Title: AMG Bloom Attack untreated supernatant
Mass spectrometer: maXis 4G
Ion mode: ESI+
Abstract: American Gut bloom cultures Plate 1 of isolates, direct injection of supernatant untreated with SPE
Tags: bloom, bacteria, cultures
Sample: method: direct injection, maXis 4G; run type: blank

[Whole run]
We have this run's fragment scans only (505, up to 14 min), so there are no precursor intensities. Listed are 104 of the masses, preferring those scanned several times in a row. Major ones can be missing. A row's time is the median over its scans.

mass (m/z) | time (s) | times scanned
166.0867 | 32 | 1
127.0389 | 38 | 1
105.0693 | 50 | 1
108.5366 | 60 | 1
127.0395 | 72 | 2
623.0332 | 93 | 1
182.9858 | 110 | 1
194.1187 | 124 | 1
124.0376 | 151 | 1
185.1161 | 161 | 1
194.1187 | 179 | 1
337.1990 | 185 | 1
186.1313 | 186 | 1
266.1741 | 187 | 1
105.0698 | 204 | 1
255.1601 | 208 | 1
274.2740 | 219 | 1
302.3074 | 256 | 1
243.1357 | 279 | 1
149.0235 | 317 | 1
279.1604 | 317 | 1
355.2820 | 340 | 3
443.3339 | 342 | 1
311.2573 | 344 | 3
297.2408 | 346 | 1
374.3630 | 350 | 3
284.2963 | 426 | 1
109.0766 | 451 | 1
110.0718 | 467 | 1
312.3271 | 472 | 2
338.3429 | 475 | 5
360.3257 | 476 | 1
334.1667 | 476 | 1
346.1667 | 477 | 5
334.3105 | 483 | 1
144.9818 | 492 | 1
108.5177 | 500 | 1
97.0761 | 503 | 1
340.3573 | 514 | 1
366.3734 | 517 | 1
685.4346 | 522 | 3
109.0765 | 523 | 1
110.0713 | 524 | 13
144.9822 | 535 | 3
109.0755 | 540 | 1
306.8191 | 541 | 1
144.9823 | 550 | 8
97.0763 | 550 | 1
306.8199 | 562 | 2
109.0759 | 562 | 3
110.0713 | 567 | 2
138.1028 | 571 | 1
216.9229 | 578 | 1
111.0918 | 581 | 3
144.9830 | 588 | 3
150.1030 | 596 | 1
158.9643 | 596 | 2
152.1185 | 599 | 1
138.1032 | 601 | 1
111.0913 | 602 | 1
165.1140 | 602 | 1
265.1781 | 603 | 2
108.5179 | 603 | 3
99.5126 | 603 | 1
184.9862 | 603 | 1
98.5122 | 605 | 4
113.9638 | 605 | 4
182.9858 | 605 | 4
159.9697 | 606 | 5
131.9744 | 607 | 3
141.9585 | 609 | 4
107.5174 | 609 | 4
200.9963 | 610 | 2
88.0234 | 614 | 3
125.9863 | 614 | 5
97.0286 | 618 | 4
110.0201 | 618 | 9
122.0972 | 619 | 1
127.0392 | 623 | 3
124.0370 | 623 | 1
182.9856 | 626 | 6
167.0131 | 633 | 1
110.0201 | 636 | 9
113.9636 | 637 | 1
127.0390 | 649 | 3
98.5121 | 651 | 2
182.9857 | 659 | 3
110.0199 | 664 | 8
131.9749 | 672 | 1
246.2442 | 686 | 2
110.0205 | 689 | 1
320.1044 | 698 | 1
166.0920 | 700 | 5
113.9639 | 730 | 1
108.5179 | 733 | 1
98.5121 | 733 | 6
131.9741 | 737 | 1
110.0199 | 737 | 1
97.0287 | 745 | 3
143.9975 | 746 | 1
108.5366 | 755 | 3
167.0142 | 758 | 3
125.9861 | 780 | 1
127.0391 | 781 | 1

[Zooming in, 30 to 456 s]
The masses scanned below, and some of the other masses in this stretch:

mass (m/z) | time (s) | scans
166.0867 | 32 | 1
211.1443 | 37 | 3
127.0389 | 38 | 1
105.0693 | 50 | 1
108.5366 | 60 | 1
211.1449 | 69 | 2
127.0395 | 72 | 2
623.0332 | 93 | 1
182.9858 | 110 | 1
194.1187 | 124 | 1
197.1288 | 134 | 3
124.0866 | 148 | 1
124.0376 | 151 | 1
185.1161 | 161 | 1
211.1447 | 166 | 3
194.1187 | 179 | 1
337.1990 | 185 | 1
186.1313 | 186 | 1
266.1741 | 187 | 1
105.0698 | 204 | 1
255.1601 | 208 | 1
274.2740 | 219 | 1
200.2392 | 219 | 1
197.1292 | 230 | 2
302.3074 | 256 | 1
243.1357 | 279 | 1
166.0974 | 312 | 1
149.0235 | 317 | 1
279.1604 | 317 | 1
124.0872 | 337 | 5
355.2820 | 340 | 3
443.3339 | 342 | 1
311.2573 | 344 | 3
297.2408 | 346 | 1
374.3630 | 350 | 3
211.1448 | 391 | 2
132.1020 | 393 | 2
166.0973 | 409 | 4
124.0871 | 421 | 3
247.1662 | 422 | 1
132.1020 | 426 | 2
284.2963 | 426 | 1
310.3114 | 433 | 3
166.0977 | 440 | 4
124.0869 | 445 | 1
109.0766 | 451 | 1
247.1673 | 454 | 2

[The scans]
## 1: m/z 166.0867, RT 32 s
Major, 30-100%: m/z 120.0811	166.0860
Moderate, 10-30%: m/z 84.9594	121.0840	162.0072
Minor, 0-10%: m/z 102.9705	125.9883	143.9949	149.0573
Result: C9H11NO2, seen as [M+H]+; assigned to Phenylalanine, NC(Cc1ccccc1)C(=O)O. Likely class: Carboxylic acids and derivatives. This scan alone may not settle the call.
Ranked candidates for C9H11NO2 [M+H]+: 92% Phenylalanine, NC(Cc1ccccc1)C(=O)O; 8% something else
Peak formulas, by exact mass: 166.0860: precursor; 120.0811: C8H10N+ phenylalanine immonium

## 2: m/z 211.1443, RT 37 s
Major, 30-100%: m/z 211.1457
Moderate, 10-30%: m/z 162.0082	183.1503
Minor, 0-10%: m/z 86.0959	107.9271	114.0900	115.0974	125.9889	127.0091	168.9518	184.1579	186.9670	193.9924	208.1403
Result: Ion C11H19N2O2+, likely [M+H]+ of C11H18N2O2; structure open.

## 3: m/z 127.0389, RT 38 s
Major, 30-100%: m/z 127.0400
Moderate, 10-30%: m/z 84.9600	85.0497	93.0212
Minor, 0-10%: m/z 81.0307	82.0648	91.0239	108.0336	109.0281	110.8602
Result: Ion formula probably C6H7O3+.

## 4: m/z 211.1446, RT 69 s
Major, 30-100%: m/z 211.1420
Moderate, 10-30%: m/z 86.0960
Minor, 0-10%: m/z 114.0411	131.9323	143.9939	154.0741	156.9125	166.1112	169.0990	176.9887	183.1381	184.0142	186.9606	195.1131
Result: Small ions: 86.0960 C5H12N+.

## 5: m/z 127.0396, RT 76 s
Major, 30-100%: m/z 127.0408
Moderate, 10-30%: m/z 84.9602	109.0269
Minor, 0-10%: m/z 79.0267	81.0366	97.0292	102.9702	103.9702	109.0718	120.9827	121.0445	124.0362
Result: Neutral losses: CH2O to 97.0292. Small ions: 97.0292 C5H5O2+.

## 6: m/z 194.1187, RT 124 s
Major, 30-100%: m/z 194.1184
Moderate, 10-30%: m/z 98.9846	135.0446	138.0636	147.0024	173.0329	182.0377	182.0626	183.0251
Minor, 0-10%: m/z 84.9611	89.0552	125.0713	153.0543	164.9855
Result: Ion formula probably C11H16NO2+. This spectrum alone may not be enough to confirm it.

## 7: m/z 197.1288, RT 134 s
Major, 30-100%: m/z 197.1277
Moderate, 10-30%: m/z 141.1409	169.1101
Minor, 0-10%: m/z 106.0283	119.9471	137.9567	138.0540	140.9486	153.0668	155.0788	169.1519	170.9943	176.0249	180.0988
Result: Ion C10H17N2O2+, likely [M+H]+ of C10H16N2O2; structure open.

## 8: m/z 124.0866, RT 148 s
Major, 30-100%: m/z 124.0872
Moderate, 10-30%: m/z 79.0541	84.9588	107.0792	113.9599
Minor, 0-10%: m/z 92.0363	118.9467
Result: Ion formula probably C6H10N3+. This scan alone may not settle the call.

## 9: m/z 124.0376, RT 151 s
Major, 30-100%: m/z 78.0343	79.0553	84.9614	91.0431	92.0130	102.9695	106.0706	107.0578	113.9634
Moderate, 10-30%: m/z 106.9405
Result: Unknown.

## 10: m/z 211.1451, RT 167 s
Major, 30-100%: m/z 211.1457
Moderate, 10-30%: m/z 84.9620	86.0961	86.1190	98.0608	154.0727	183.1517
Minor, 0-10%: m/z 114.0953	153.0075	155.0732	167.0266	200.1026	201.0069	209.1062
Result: Ion formula probably C11H19N2O2+.

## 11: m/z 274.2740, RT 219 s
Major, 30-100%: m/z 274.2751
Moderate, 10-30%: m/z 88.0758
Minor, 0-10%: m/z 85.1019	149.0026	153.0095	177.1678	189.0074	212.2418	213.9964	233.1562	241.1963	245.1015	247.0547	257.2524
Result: Ion formula probably C16H36NO2+.

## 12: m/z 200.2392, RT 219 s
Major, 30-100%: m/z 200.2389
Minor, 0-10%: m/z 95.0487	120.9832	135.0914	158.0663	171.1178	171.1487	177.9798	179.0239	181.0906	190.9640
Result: Ion formula probably C13H30N+. This scan alone may not settle the call.

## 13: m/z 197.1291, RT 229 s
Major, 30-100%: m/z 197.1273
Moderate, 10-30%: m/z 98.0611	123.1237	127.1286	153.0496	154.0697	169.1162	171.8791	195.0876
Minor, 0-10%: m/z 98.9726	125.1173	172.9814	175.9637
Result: Ion formula probably C10H17N2O2+. This scan alone may not settle the call.

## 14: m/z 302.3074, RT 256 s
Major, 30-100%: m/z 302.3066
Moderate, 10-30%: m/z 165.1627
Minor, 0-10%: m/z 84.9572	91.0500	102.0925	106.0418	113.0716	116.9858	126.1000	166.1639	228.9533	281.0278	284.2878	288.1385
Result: Ion formula probably C18H40NO2+. This scan alone may not settle the call.

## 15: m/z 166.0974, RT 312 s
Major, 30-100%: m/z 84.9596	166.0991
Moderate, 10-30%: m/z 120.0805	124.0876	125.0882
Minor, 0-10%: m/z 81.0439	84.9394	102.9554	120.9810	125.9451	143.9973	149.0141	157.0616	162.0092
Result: Neutral losses: C2H2O to 124.0876. Small ions: 120.0805 C8H10N+.

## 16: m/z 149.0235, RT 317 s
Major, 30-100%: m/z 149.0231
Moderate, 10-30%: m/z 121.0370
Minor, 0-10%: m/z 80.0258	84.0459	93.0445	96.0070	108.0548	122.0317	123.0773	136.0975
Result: Ion formula probably C8H5O3+. This scan alone may not settle the call.

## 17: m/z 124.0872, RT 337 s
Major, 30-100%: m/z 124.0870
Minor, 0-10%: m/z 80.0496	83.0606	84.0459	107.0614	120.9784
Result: Composition C6H10N3+; not identified further.
Peak formulas, by exact mass: 124.0870: precursor; 107.0614: C6H7N2+ (NH3 lost); 83.0606: C4H7N2+ (C2H3N lost); 80.0496: C5H6N+ (CH4N2 lost)

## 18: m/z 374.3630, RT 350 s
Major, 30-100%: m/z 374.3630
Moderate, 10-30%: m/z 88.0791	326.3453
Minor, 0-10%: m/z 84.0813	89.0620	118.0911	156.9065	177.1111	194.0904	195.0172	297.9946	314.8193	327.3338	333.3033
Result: Ion formula probably C22H48NO3+.

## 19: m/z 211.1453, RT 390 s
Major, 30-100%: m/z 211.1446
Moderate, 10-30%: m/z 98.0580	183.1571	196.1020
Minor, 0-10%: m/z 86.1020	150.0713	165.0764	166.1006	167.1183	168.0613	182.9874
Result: Composition C11H19N2O2+; not identified further. This scan alone may not settle the call.

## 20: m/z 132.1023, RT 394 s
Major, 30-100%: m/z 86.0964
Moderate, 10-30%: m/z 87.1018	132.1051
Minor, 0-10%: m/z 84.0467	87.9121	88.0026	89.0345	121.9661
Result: Ion C6H14NO2+, likely [M+H]+ of C6H13NO2; structure open. Likely class: Carboxylic acids and derivatives. This scan alone may not settle the call.
Ranked candidates for C6H13NO2 [M+H]+: 23% Leucine, CC(C)CC(N)C(=O)O; 77% something else
Peak formulas, by exact mass: 86.0964: C5H12N+ (CH2O2 lost)

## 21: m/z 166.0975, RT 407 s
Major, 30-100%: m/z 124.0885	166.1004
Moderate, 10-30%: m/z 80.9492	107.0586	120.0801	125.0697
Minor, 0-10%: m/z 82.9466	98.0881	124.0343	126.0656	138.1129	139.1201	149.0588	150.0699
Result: Tentative formulas, best first: C8H12N3O+, score 0.49. Small ions: 126.0656 C5H8N3O+, 120.0801 C8H10N+.

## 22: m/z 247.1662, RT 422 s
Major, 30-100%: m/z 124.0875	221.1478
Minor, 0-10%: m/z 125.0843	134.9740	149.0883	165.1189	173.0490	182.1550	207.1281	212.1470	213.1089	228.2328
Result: Composition C12H19N6+; not identified further. This scan alone may not settle the call.
Peak formulas, by exact mass: 124.0875: C6H10N3+

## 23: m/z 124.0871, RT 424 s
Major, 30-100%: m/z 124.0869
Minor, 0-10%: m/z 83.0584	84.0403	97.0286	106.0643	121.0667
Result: Ion formula probably C6H10N3+.

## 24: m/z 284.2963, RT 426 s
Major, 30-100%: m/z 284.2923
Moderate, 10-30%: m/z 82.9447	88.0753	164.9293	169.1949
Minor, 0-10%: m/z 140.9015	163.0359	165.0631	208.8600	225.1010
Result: Small ions: 169.1949 C12H25+, 88.0753 C4H10NO+.

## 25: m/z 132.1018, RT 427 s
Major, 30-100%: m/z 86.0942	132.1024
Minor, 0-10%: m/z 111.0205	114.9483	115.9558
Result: Ion formula probably C6H14NO2+.

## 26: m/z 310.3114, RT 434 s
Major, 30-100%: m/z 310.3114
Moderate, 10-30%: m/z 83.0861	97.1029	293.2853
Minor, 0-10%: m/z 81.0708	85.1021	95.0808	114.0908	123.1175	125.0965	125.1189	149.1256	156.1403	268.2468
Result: Ion formula probably C20H40NO+.

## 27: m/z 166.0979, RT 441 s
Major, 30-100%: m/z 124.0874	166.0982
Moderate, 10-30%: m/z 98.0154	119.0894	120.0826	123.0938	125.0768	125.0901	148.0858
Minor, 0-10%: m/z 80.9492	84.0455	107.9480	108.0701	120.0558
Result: Composition C8H12N3O+; not identified further. This scan alone may not settle the call.

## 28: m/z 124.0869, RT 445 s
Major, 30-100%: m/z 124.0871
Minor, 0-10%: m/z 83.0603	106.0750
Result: Composition C6H10N3+; not identified further. This scan alone may not settle the call.
Peak formulas, by exact mass: 124.0871: precursor; 83.0603: C4H7N2+ (C2H3N lost)

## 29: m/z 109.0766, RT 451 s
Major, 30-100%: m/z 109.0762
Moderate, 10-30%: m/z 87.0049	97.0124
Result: Ion formula probably C6H9N2+. May be an in-source fragment.

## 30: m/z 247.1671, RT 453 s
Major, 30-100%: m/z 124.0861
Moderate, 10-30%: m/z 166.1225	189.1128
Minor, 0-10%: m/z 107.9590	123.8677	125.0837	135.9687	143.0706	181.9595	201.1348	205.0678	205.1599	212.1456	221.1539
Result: Ion formula probably C12H19N6+. This scan alone may not settle the call.
Peak formulas, by exact mass: 189.1128: C10H13N4+ (C2H6N2 lost); 166.1225: C8H14N4+•; 124.0861: C6H10N3+

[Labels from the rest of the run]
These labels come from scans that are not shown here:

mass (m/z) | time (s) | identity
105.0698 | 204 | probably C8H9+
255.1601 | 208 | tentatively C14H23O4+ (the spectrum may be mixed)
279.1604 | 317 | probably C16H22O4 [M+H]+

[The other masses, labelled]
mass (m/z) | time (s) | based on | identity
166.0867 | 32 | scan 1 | likely Phenylalanine, C9H11NO2 [M+H]+
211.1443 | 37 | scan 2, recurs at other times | probably C11H18N2O2 [M+H]+ (perhaps background, or a peak's tail)
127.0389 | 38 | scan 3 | tentatively C6H7O3+
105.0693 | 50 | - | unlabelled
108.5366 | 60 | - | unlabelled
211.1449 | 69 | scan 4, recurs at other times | unlabelled (perhaps background, or a peak's tail)
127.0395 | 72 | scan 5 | unlabelled
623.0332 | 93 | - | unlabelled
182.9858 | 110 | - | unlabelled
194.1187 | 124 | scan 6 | tentatively C11H16NO2+
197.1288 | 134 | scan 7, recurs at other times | probably C10H16N2O2 [M+H]+ (perhaps background, or a peak's tail)
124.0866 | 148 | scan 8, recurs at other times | tentatively C6H10N3+ (perhaps background, or a peak's tail)
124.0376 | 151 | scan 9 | unlabelled
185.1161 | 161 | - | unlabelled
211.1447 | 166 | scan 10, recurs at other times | tentatively C11H19N2O2+ (perhaps background, or a peak's tail)
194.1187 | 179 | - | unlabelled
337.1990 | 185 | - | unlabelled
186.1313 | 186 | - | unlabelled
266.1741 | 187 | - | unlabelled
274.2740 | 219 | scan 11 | tentatively C16H36NO2+
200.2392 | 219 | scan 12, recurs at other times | tentatively C13H30N+ (perhaps background, or a peak's tail)
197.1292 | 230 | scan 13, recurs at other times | tentatively C10H17N2O2+ (perhaps background, or a peak's tail)
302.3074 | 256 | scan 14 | tentatively C18H40NO2+
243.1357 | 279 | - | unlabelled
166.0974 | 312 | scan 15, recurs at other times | unlabelled (perhaps background, or a peak's tail)
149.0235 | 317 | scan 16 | tentatively C8H5O3+
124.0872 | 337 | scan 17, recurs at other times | C6H10N3+ (perhaps background, or a peak's tail)
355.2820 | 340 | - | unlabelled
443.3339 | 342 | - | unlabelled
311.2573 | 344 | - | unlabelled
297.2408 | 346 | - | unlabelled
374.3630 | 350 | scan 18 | tentatively C22H48NO3+
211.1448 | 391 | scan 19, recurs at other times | probably C11H19N2O2+ (perhaps background, or a peak's tail)
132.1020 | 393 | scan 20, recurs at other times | probably C6H13NO2 [M+H]+ (perhaps background, or a peak's tail)
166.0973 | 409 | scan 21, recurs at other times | unlabelled (perhaps background, or a peak's tail)
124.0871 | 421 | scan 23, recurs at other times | tentatively C6H10N3+ (perhaps background, or a peak's tail)
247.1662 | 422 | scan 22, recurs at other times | probably C12H19N6+ (perhaps background, or a peak's tail)
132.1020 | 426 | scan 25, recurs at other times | tentatively C6H14NO2+ (perhaps background, or a peak's tail)
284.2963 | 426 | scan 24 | unlabelled
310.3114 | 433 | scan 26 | tentatively C20H40NO+
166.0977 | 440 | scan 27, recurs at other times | probably C8H12N3O+ (perhaps background, or a peak's tail)
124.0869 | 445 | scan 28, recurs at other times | probably C6H10N3+ (perhaps background, or a peak's tail)
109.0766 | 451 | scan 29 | tentatively C6H9N2+
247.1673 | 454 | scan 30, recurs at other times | tentatively C12H19N6+ (perhaps background, or a peak's tail)